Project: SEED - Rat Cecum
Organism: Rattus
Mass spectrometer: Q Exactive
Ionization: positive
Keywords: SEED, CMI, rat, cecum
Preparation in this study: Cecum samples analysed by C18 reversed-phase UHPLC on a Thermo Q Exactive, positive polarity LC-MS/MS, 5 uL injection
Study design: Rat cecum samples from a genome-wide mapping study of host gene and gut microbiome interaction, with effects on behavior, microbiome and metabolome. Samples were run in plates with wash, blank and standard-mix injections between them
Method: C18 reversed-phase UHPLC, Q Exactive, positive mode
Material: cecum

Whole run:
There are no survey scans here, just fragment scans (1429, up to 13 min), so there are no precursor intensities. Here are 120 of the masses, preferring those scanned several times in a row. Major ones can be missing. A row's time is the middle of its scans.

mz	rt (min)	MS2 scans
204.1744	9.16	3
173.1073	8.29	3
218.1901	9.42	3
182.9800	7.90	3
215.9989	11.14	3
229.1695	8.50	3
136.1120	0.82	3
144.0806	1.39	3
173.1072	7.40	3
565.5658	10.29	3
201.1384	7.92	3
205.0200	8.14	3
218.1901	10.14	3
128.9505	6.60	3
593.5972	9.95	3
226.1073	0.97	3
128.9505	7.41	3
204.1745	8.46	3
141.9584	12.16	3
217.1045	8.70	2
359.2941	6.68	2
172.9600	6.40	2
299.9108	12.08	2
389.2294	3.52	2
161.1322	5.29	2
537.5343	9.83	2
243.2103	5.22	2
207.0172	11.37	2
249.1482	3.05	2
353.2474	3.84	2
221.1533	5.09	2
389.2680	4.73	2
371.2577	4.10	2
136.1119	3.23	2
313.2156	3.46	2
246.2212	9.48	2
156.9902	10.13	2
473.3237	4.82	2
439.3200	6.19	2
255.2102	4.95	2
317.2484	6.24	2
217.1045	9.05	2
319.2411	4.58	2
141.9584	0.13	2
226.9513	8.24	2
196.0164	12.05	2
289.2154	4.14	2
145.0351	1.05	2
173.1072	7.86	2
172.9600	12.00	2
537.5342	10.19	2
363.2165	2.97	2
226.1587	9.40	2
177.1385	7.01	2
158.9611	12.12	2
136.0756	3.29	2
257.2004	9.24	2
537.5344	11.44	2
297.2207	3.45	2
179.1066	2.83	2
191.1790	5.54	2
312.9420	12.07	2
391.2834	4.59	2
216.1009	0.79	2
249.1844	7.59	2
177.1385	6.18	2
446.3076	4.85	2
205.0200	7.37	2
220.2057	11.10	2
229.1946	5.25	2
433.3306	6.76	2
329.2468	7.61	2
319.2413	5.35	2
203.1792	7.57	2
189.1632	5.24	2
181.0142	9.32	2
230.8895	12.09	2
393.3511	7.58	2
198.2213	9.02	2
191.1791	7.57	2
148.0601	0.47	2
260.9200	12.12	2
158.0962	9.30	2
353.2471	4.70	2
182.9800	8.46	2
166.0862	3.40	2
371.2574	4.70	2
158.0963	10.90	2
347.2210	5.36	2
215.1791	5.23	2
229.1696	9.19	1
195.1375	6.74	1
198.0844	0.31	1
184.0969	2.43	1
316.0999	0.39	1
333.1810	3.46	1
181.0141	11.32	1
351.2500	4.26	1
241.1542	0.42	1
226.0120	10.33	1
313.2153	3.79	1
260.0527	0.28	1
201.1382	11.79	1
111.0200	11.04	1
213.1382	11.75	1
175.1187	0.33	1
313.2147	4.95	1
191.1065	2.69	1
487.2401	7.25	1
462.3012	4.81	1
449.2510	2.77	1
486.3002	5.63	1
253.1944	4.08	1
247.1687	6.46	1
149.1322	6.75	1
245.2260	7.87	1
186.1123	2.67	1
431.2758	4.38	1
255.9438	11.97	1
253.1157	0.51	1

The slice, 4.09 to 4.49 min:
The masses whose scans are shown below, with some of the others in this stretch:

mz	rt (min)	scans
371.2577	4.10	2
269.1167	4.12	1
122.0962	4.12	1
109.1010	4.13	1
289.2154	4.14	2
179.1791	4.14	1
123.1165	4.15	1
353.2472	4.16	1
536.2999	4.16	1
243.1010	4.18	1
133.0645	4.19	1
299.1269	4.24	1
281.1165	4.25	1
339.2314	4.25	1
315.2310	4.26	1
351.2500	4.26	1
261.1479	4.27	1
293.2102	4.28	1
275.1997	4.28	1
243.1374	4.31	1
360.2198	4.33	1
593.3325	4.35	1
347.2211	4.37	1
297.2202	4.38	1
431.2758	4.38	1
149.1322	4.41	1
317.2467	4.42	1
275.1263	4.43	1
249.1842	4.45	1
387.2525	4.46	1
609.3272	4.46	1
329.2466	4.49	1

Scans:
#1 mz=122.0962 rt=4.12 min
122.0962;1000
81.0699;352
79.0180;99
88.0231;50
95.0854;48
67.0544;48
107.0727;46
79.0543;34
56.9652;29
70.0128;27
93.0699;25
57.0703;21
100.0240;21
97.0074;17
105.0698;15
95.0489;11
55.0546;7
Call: Composition C8H12N+; not identified further.
Assigned peaks:
m/z 57.0703 C4H9+ (loss of C4H3N)
m/z 67.0544 C5H7+ (loss of C3H5N)
m/z 79.0543 C6H7+ (loss of C2H5N)
m/z 81.0699 C6H9+ (loss of C2H3N)
m/z 93.0699 C7H9+ (loss of CH3N)
m/z 95.0854 C7H11+ (loss of HCN)
m/z 105.0698 C8H9+ (loss of NH3)
m/z 107.0727 C7H9N+•
m/z 122.0962 C8H12N+ (precursor)

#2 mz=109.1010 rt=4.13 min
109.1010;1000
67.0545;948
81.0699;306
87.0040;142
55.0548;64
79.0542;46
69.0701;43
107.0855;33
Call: Composition C8H13+; not identified further.
Assigned peaks:
m/z 55.0548 C4H7+ (loss of C4H6)
m/z 67.0545 C5H7+ (loss of C3H6)
m/z 69.0701 C5H9+ (loss of C3H4)
m/z 79.0542 C6H7+ (loss of C2H6)
m/z 81.0699 C6H9+ (loss of C2H4)
m/z 109.1010 C8H13+ (precursor)

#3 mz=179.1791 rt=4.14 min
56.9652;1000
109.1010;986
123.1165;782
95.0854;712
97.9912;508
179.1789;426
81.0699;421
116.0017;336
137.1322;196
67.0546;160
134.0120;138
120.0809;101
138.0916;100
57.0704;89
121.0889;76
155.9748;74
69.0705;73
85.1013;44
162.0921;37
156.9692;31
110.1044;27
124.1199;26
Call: Losses from the precursor: C3H6 to 137.1322, C4H8 to 123.1165. Low-mass fragments fit 137.1322 C10H17+, 123.1165 C9H15+, 109.1010 C8H13+, 95.0854 C7H11+, 81.0699 C6H9+, 67.0546 C5H7+.

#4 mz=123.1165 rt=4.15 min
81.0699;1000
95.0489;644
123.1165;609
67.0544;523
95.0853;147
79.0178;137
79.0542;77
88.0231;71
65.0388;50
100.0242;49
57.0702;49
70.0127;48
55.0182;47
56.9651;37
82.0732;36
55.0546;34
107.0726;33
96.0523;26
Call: Composition C9H15+; not identified further.
Assigned peaks:
m/z 57.0702 C4H9+ (loss of C5H6)
m/z 65.0388 C5H5+ (loss of C4H10)
m/z 67.0544 C5H7+ (loss of C4H8)
m/z 79.0542 C6H7+ (loss of C3H8)
m/z 81.0699 C6H9+ (loss of C3H6)
m/z 95.0853 C7H11+ (loss of C2H4)
m/z 123.1165 C9H15+ (precursor)

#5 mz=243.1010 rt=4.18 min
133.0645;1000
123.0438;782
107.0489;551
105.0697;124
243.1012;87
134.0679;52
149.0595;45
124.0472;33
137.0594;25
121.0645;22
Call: Equol, C15H14O3, [M+H]+, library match (level 2). SMILES Oc1ccc(C2COc3cc(O)ccc3C2)cc1 No standard was run, so an isomer is possible.
Assigned peaks:
m/z 105.0697 C8H9+ (loss of C7H6O3)
m/z 107.0489 C7H7O+ hydroxybenzyl
m/z 121.0645 C8H9O+ (loss of C7H6O2)
m/z 123.0438 C7H7O2+ (loss of C8H8O)
m/z 133.0645 C9H9O+ (loss of C6H6O2)
m/z 137.0594 C8H9O2+ (loss of C7H6O)
m/z 149.0595 C9H9O2+ (piece *C1COc2cc(O)ccc2C1)
m/z 243.1012 C15H15O3+ (precursor)

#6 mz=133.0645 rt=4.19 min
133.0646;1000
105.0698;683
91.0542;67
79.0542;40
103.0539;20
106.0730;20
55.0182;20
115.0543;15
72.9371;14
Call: Composition C9H9O+; not identified further.
Assigned peaks:
m/z 79.0542 C6H7+ (loss of C3H2O)
m/z 91.0542 C7H7+ (loss of C2H2O)
m/z 105.0698 C8H9+ (loss of CO)
m/z 133.0646 C9H9O+ (precursor)

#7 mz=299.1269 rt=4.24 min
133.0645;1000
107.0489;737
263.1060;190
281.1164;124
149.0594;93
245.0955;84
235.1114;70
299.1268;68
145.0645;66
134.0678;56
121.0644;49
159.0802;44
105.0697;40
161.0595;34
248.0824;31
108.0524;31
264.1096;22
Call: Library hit: Enterolactone; C18H18O4; [M+H]+; O=C1OCC(Cc2cccc(O)c2)C1Cc1cccc(O)c1.
Assigned peaks:
m/z 105.0697 C8H9+ (loss of C10H10O4)
m/z 107.0489 C7H7O+ (piece *Cc1cccc(O)c1)
m/z 121.0644 C8H9O+ (loss of C10H10O3)
m/z 133.0645 C9H9O+ (loss of C9H10O3)
m/z 145.0645 C10H9O+ (loss of C8H10O3)
m/z 149.0594 C9H9O2+ (loss of C9H10O2)
m/z 159.0802 C11H11O+ (loss of C7H8O3)
m/z 161.0595 C10H9O2+ (loss of C8H10O2)
m/z 235.1114 C17H15O+ (loss of CH2O2 + H2O)
m/z 245.0955 C18H13O+ (loss of 3 H2O)
m/z 263.1060 C18H15O2+ (loss of 2 H2O)
m/z 281.1164 C18H17O3+ (loss of H2O)
m/z 299.1268 C18H19O4+ (precursor)

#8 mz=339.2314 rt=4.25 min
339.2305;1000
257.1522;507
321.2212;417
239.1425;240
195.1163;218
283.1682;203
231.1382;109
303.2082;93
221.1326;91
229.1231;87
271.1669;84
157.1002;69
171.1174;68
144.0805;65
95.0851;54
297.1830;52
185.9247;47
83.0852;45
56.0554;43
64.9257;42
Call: Best ion formula, uncertain: C23H31O2+.
Assigned peaks:
m/z 83.0852 C6H11+
m/z 95.0851 C7H11+
m/z 157.1002 C12H13+ (loss of C11H18O2)
m/z 171.1174 C13H15+ (loss of C10H16O2)
m/z 195.1163 C15H15+ (loss of C8H16O2)
m/z 221.1326 C17H17+ (loss of C6H14O2)
m/z 231.1382 C15H19O2+ (loss of C8H12)
m/z 239.1425 C17H19O+ (loss of C6H12O)
m/z 283.1682 C19H23O2+ (loss of C4H8)
m/z 321.2212 C23H29O+ (loss of H2O)
m/z 339.2305 C23H31O2+ (precursor)

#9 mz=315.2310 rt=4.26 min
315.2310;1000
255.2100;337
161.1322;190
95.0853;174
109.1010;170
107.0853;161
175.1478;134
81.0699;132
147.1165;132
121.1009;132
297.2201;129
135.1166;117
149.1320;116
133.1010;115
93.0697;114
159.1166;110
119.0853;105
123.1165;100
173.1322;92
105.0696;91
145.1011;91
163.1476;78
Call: Composition C21H31O2+; not identified further.
Assigned peaks:
m/z 81.0699 C6H9+
m/z 93.0697 C7H9+
m/z 95.0853 C7H11+
m/z 105.0696 C8H9+
m/z 107.0853 C8H11+
m/z 109.1010 C8H13+
m/z 119.0853 C9H11+ (loss of C12H20O2)
m/z 121.1009 C9H13+ (loss of C12H18O2)
m/z 123.1165 C9H15+ (loss of C12H16O2)
m/z 133.1010 C10H13+ (loss of C11H18O2)
m/z 135.1166 C10H15+ (loss of C11H16O2)
m/z 145.1011 C11H13+ (loss of C10H18O2)
m/z 147.1165 C11H15+ (loss of C10H16O2)
m/z 149.1320 C11H17+ (loss of C10H14O2)
m/z 159.1166 C12H15+ (loss of C9H16O2)
m/z 161.1322 C12H17+ (loss of C9H14O2)
m/z 163.1476 C12H19+ (loss of C9H12O2)
m/z 173.1322 C13H17+ (loss of C8H14O2)
m/z 175.1478 C13H19+ (loss of C8H12O2)
m/z 255.2100 C19H27+ (loss of C2H4O2)
m/z 297.2201 C21H29O+ (loss of H2O)
m/z 315.2310 C21H31O2+ (precursor)

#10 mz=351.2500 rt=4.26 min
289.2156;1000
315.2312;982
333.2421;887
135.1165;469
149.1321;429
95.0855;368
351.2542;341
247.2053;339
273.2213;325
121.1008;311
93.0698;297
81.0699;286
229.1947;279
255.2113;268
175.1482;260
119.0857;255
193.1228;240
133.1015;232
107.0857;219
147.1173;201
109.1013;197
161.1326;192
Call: Low-mass fragments fit 149.1321 C11H17+, 135.1165 C10H15+, 133.1015 C10H13+, 121.1008 C9H13+, 119.0857 C9H11+, 109.1013 C8H13+, 107.0857 C8H11+, 95.0855 C7H11+, 93.0698 C7H9+, 81.0699 C6H9+.

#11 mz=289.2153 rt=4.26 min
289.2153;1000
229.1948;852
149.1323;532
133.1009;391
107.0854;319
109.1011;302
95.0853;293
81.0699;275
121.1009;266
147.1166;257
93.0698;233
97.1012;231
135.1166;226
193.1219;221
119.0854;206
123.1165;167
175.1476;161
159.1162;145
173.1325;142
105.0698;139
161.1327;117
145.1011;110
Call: Composition C19H29O2+; not identified further.
Assigned peaks:
m/z 81.0699 C6H9+
m/z 93.0698 C7H9+ (loss of C12H20O2)
m/z 95.0853 C7H11+ (loss of C12H18O2)
m/z 97.1012 C7H13+ (loss of C12H16O2)
m/z 105.0698 C8H9+ (loss of C11H20O2)
m/z 107.0854 C8H11+ (loss of C11H18O2)
m/z 109.1011 C8H13+ (loss of C11H16O2)
m/z 119.0854 C9H11+ (loss of C10H18O2)
m/z 121.1009 C9H13+ (loss of C10H16O2)
m/z 123.1165 C9H15+ (loss of C10H14O2)
m/z 133.1009 C10H13+ (loss of C9H16O2)
m/z 135.1166 C10H15+ (loss of C9H14O2)
m/z 145.1011 C11H13+ (loss of C8H16O2)
m/z 147.1166 C11H15+ (loss of C8H14O2)
m/z 149.1323 C11H17+ (loss of C8H12O2)
m/z 159.1162 C12H15+ (loss of C7H14O2)
m/z 161.1327 C12H17+ (loss of C7H12O2)
m/z 173.1325 C13H17+ (loss of C6H12O2)
m/z 175.1476 C13H19+ (loss of C6H10O2)
m/z 193.1219 C12H17O2+ (loss of C7H12)
m/z 229.1948 C17H25+ (loss of C2H4O2)
m/z 289.2153 C19H29O2+ (precursor)

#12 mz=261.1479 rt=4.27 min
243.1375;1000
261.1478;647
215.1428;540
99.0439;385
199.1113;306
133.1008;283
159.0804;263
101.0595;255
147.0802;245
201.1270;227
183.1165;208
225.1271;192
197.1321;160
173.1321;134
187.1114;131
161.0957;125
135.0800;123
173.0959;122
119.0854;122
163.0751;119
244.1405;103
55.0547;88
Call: C16H21O3+; most likely C16H20O3 as [M+H]+. No structure assigned.
Assigned peaks:
m/z 55.0547 C4H7+
m/z 99.0439 C5H7O2+ (loss of C11H14O)
m/z 101.0595 C5H9O2+ (loss of C11H12O)
m/z 119.0854 C9H11+ (loss of C7H10O3)
m/z 133.1008 C10H13+ (loss of C6H8O3)
m/z 135.0800 C9H11O+ (loss of C7H10O2)
m/z 147.0802 C10H11O+ (loss of C6H10O2)
m/z 159.0804 C11H11O+ (loss of C5H10O2)
m/z 161.0957 C11H13O+ (loss of C5H8O2)
m/z 163.0751 C10H11O2+ (loss of C6H10O)
m/z 173.0959 C12H13O+ (loss of C4H8O2)
m/z 173.1321 C13H17+ (loss of C3H4O3)
m/z 183.1165 C14H15+ (loss of C2H6O3)
m/z 187.1114 C13H15O+ (loss of C3H6O2)
m/z 197.1321 C15H17+ (loss of CH2O2 + H2O)
m/z 199.1113 C14H15O+ (loss of C2H6O2)
m/z 201.1270 C14H17O+ (loss of C2H4O2)
m/z 215.1428 C15H19O+ (loss of CH2O2)
m/z 225.1271 C16H17O+ (loss of 2 H2O)
m/z 243.1375 C16H19O2+ (loss of H2O)
m/z 261.1478 C16H21O3+ (precursor)
Structure candidates, most likely first:
CC(O)C=CC1C=CC(=O)C1=CCCCCCC(=O)O as [M+H-H2O]+ 7%
CC=CCC1C=CC(=O)C1=CCC1CCCC(=O)O1 as [M+H]+ 5%
none of these 88%

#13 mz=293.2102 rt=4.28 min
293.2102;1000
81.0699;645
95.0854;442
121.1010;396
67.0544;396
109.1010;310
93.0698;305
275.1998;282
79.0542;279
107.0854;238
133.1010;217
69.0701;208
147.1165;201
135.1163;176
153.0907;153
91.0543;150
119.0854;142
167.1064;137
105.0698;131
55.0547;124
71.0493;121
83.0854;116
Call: Composition C18H29O3+; not identified further.
Assigned peaks:
m/z 55.0547 C4H7+
m/z 67.0544 C5H7+
m/z 69.0701 C5H9+
m/z 71.0493 C4H7O+
m/z 79.0542 C6H7+
m/z 81.0699 C6H9+
m/z 83.0854 C6H11+
m/z 91.0543 C7H7+
m/z 93.0698 C7H9+
m/z 95.0854 C7H11+ (loss of C11H18O3)
m/z 105.0698 C8H9+ (loss of C10H20O3)
m/z 107.0854 C8H11+ (loss of C10H18O3)
m/z 109.1010 C8H13+ (loss of C10H16O3)
m/z 119.0854 C9H11+ (loss of C9H18O3)
m/z 121.1010 C9H13+ (loss of C9H16O3)
m/z 133.1010 C10H13+ (loss of C8H16O3)
m/z 135.1163 C10H15+ (loss of C8H14O3)
m/z 147.1165 C11H15+ (loss of C7H14O3)
m/z 153.0907 C9H13O2+ (loss of C9H16O)
m/z 167.1064 C10H15O2+ (loss of C8H14O)
m/z 275.1998 C18H27O2+ (loss of H2O)
m/z 293.2102 C18H29O3+ (precursor)

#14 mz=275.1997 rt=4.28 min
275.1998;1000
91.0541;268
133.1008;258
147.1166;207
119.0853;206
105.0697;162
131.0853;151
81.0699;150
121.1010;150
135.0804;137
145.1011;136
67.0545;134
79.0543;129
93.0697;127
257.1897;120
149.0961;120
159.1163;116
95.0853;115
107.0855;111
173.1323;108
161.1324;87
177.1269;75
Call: Composition C18H27O2+; not identified further. Likely class: Fatty Acyls.
Assigned peaks:
m/z 67.0545 C5H7+
m/z 79.0543 C6H7+ (loss of C12H20O2)
m/z 81.0699 C6H9+ (loss of C12H18O2)
m/z 91.0541 C7H7+ (loss of C11H20O2)
m/z 93.0697 C7H9+ (loss of C11H18O2)
m/z 95.0853 C7H11+ (loss of C11H16O2)
m/z 105.0697 C8H9+ (loss of C10H18O2)
m/z 107.0855 C8H11+ (loss of C10H16O2)
m/z 119.0853 C9H11+ (loss of C9H16O2)
m/z 121.1010 C9H13+ (loss of C9H14O2)
m/z 131.0853 C10H11+ (loss of C8H16O2)
m/z 133.1008 C10H13+ (loss of C8H14O2)
m/z 135.0804 C9H11O+ (loss of C9H16O)
m/z 145.1011 C11H13+ (loss of C7H14O2)
m/z 147.1166 C11H15+ (loss of C7H12O2)
m/z 149.0961 C10H13O+ (loss of C8H14O)
m/z 159.1163 C12H15+ (loss of C6H12O2)
m/z 161.1324 C12H17+ (loss of C6H10O2)
m/z 173.1323 C13H17+ (loss of C5H10O2)
m/z 177.1269 C12H17O+ (loss of C6H10O)
m/z 257.1897 C18H25O+ (loss of H2O)
m/z 275.1998 C18H27O2+ (precursor)

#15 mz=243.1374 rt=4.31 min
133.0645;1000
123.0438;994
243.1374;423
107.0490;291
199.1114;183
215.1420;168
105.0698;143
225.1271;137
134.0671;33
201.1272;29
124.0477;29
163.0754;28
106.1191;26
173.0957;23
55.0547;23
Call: Elutes with scan 12, and together they fit one molecule, C16H20O3, as [M+H]+ there and [M+H-H2O]+ here. That would make the ion C16H19O2+.
Assigned peaks:
m/z 105.0698 C8H9+ (loss of C8H10O2)
m/z 107.0490 C7H7O+ (loss of C9H12O)
m/z 123.0438 C7H7O2+ (loss of C9H12)
m/z 133.0645 C9H9O+ (loss of C7H10O)
m/z 199.1114 C14H15O+ (loss of C2H4O)
m/z 215.1420 C15H19O+ (loss of CO)
m/z 225.1271 C16H17O+ (loss of H2O)
m/z 243.1374 C16H19O2+ (precursor)

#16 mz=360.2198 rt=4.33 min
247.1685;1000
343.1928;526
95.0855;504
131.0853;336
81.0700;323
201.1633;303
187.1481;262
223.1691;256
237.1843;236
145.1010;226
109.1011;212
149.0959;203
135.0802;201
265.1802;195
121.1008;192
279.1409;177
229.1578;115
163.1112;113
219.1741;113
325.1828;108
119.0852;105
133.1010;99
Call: Best ion formula, uncertain: C18H34NO4S+.
Assigned peaks:
m/z 81.0700 C6H9+
m/z 95.0855 C7H11+
m/z 109.1011 C8H13+
m/z 119.0852 C9H11+
m/z 121.1008 C9H13+
m/z 131.0853 C10H11+
m/z 133.1010 C10H13+
m/z 135.0802 C9H11O+
m/z 145.1010 C11H13+
m/z 149.0959 C10H13O+
m/z 163.1112 C11H15O+
m/z 187.1481 C14H19+
m/z 201.1633 C15H21+
m/z 219.1741 C15H23O+
m/z 223.1691 C14H23O2+ (loss of C4H11NO2S)
m/z 229.1578 C16H21O+
m/z 237.1843 C15H25O2+ (loss of C3H9NO2S)
m/z 247.1685 C16H23O2+
m/z 265.1802 C16H25O3+
m/z 279.1409 C16H23O2S+
m/z 325.1828 C18H29O3S+ (loss of H2O + NH3)
m/z 343.1928 C18H31O4S+ (loss of NH3)

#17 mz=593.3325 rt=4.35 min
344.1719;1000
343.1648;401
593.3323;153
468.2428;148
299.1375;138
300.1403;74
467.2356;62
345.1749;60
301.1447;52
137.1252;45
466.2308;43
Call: [M+H]+ of C33H44N4O6; best candidate, uncertain: Urobilinogen, CCC1=C(C)C(Cc2[nH]c(Cc3[nH]c(CC4NC(=O)C(C)=C4CC)c(C)c3CCC(=O)O)c(CCC(=O)O)c2C)NC1=O. Likely class: Tetrapyrroles and derivatives.
Assigned peaks:
m/z 301.1447 C19H17N4+
m/z 343.1648 C19H23N2O4+
m/z 344.1719 C19H24N2O4+•
m/z 593.3323 C33H45N4O6+ (precursor)
Structure candidates for C33H44N4O6 [M+H]+, most likely first:
Urobilinogen, CCC1=C(C)C(Cc2[nH]c(Cc3[nH]c(CC4NC(=O)C(C)=C4CC)c(C)c3CCC(=O)O)c(CCC(=O)O)c2C)NC1=O 51%
CCC=C(C)C(Cc1[nH]c(C=C2N=C(CC3NC(=O)C(C)=C3CC)C(C)=C2CCC(=O)O)c(CCC(=O)O)c1C)NC=O 9%
none of these 40%

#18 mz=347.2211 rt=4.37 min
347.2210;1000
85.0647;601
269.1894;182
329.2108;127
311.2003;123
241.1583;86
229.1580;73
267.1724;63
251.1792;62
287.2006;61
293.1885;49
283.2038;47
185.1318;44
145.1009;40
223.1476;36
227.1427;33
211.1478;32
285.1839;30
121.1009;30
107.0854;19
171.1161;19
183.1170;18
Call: Composition C21H31O4+; not identified further.
Assigned peaks:
m/z 85.0647 C5H9O+
m/z 121.1009 C9H13+
m/z 145.1009 C11H13+
m/z 185.1318 C14H17+ (loss of C7H14O4)
m/z 211.1478 C16H19+ (loss of C5H12O4)
m/z 227.1427 C16H19O+ (loss of C5H12O3)
m/z 229.1580 C16H21O+ (loss of C5H10O3)
m/z 241.1583 C17H21O+ (loss of C4H10O3)
m/z 251.1792 C19H23+
m/z 269.1894 C19H25O+ (loss of C2H6O3)
m/z 285.1839 C19H25O2+ (loss of C2H6O2)
m/z 287.2006 C19H27O2+ (loss of C2H4O2)
m/z 311.2003 C21H27O2+ (loss of 2 H2O)
m/z 329.2108 C21H29O3+ (loss of H2O)
m/z 347.2210 C21H31O4+ (precursor)

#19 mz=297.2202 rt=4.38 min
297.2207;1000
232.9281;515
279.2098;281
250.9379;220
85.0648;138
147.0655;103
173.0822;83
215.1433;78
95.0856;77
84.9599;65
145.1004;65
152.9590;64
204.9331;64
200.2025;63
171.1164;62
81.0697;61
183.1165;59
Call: Composition C21H29O+; not identified further. A better scan would help confirm this.

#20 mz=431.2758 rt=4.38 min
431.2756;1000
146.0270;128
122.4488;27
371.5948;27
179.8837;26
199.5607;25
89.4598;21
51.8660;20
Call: Best ion formula, uncertain: C24H40NaO5+. A better scan would help confirm this.

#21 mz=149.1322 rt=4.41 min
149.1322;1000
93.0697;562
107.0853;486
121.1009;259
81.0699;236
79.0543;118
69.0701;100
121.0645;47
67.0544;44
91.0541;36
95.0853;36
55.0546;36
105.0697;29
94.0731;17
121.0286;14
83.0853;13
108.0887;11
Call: Composition C11H17+; not identified further.
Assigned peaks:
m/z 55.0546 C4H7+ (loss of C7H10)
m/z 67.0544 C5H7+ (loss of C6H10)
m/z 69.0701 C5H9+ (loss of C6H8)
m/z 79.0543 C6H7+ (loss of C5H10)
m/z 81.0699 C6H9+ (loss of C5H8)
m/z 91.0541 C7H7+ (loss of C4H10)
m/z 93.0697 C7H9+ (loss of C4H8)
m/z 95.0853 C7H11+ (loss of C4H6)
m/z 105.0697 C8H9+ (loss of C3H8)
m/z 107.0853 C8H11+ (loss of C3H6)
m/z 121.1009 C9H13+ (loss of C2H4)
m/z 149.1322 C11H17+ (precursor)

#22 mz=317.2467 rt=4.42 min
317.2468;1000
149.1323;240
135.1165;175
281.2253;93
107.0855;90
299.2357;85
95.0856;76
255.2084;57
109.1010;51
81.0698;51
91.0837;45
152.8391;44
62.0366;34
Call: Composition C21H33O2+; not identified further.
Assigned peaks:
m/z 81.0698 C6H9+
m/z 95.0856 C7H11+
m/z 107.0855 C8H11+
m/z 109.1010 C8H13+
m/z 135.1165 C10H15+ (loss of C11H18O2)
m/z 149.1323 C11H17+ (loss of C10H16O2)
m/z 281.2253 C21H29+ (loss of 2 H2O)
m/z 299.2357 C21H31O+ (loss of H2O)
m/z 317.2468 C21H33O2+ (precursor)
Structure candidates for C21H32O2 [M+H]+, most likely first:
CC(=O)C1=CCC2C3CCC4CC(O)CCC4(C)C3CCC12C 23%
CC(=O)C1CC(=O)C2C3CCC4CCCCC4(C)C3CCC12C 3%
none of these 74%

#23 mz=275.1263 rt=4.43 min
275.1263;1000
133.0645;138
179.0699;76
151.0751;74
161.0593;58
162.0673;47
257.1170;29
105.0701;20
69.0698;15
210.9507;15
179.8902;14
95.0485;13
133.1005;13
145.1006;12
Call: Composition C16H19O4+; not identified further.
Assigned peaks:
m/z 69.0698 C5H9+
m/z 95.0485 C6H7O+ (loss of C10H12O3)
m/z 105.0701 C8H9+ (loss of C8H10O4)
m/z 133.0645 C9H9O+ (loss of C7H10O3)
m/z 133.1005 C10H13+ (loss of C6H6O4)
m/z 145.1006 C11H13+ (loss of C5H6O4)
m/z 151.0751 C9H11O2+ (loss of C7H8O2)
m/z 161.0593 C10H9O2+ (loss of C6H10O2)
m/z 162.0673 C10H10O2+•
m/z 179.0699 C10H11O3+ (loss of C6H8O)
m/z 257.1170 C16H17O3+ (loss of H2O)
m/z 275.1263 C16H19O4+ (precursor)

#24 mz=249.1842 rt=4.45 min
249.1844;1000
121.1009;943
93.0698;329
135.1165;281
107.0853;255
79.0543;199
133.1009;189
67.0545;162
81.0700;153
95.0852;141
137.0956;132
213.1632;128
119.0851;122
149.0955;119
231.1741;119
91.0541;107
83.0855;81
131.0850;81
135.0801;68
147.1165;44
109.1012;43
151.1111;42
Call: Composition C16H25O2+; not identified further.
Assigned peaks:
m/z 67.0545 C5H7+ (loss of C11H18O2)
m/z 79.0543 C6H7+ (loss of C10H18O2)
m/z 81.0700 C6H9+ (loss of C10H16O2)
m/z 83.0855 C6H11+ (loss of C10H14O2)
m/z 91.0541 C7H7+ (loss of C9H18O2)
m/z 93.0698 C7H9+ (loss of C9H16O2)
m/z 95.0852 C7H11+ (loss of C9H14O2)
m/z 107.0853 C8H11+ (loss of C8H14O2)
m/z 109.1012 C8H13+ (loss of C8H12O2)
m/z 119.0851 C9H11+ (loss of C7H14O2)
m/z 121.1009 C9H13+ (loss of C7H12O2)
m/z 131.0850 C10H11+ (loss of C6H14O2)
m/z 133.1009 C10H13+ (loss of C6H12O2)
m/z 135.0801 C9H11O+ (loss of C7H14O)
m/z 135.1165 C10H15+ (loss of C6H10O2)
m/z 137.0956 C9H13O+ (loss of C7H12O)
m/z 147.1165 C11H15+ (loss of C5H10O2)
m/z 149.0955 C10H13O+ (loss of C6H12O)
m/z 151.1111 C10H15O+ (loss of C6H10O)
m/z 213.1632 C16H21+ (loss of 2 H2O)
m/z 231.1741 C16H23O+ (loss of H2O)
m/z 249.1844 C16H25O2+ (precursor)

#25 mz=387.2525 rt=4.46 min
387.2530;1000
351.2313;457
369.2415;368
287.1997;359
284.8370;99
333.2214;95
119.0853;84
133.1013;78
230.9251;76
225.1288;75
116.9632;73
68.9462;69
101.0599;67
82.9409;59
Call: Composition C24H35O4+; not identified further. Likely class: Steroids and steroid derivatives.
Assigned peaks:
m/z 101.0599 C5H9O2+
m/z 119.0853 C9H11+
m/z 133.1013 C10H13+
m/z 287.1997 C19H27O2+ (loss of C5H8O2)
m/z 333.2214 C24H29O+ (loss of 3 H2O)
m/z 351.2313 C24H31O2+ (loss of 2 H2O)
m/z 369.2415 C24H33O3+ (loss of H2O)
m/z 387.2530 C24H35O4+ (precursor)

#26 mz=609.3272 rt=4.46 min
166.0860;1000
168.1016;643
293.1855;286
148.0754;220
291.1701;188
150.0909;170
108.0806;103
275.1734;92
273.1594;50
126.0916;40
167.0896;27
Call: Composition C33H45N4O7+; not identified further.
Assigned peaks:
m/z 108.0806 C7H10N+
m/z 148.0754 C9H10NO+
m/z 150.0909 C9H12NO+
m/z 166.0860 C9H12NO2+
m/z 168.1016 C9H14NO2+
m/z 273.1594 C16H21N2O2+
m/z 291.1701 C16H23N2O3+
m/z 293.1855 C16H25N2O3+

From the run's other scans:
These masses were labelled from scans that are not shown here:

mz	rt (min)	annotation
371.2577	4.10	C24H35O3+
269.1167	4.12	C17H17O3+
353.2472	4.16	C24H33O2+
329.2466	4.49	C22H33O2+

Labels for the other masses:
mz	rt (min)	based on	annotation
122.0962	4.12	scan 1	C8H12N+
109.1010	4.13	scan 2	C8H13+
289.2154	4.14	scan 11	C19H29O2+
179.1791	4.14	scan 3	not assigned
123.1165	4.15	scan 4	C9H15+
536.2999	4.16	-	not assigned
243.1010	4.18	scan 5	putatively Equol, C15H14O3 [M+H]+
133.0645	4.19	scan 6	C9H9O+
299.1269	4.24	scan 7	putatively Enterolactone, C18H18O4 [M+H]+
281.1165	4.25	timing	probably [M+H-H2O]+ of the molecule that gives 299.1269 (putatively Enterolactone)
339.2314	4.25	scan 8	tentatively C23H31O2+
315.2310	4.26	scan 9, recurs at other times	C21H31O2+ (perhaps background, or a peak's tail)
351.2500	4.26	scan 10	not assigned
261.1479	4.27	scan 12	probably C16H20O3 [M+H]+
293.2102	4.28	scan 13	C18H29O3+
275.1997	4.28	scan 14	C18H27O2+
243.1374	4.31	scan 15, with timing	probably [M+H-H2O]+ of the molecule that gives 261.1479 (C16H20O3)
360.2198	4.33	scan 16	tentatively C18H34NO4S+
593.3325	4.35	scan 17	tentatively Urobilinogen, C33H44N4O6 [M+H]+
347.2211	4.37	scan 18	C21H31O4+
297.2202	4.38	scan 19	probably C21H29O+
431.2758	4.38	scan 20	tentatively C24H40NaO5+
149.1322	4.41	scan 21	C11H17+
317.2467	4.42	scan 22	C21H33O2+
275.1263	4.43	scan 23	C16H19O4+
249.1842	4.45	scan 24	C16H25O2+
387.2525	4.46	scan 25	C24H35O4+
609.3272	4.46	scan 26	C33H45N4O7+

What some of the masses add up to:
- At 4.24 min, 2 masses probably come from one molecule, putatively Enterolactone (C18H18O4): 299.1269 [M+H]+ and 281.1165 [M+H-H2O]+.
- At 4.27 min, 2 masses probably come from one molecule, C16H20O3: 261.1479 [M+H]+ and 243.1374 [M+H-H2O]+.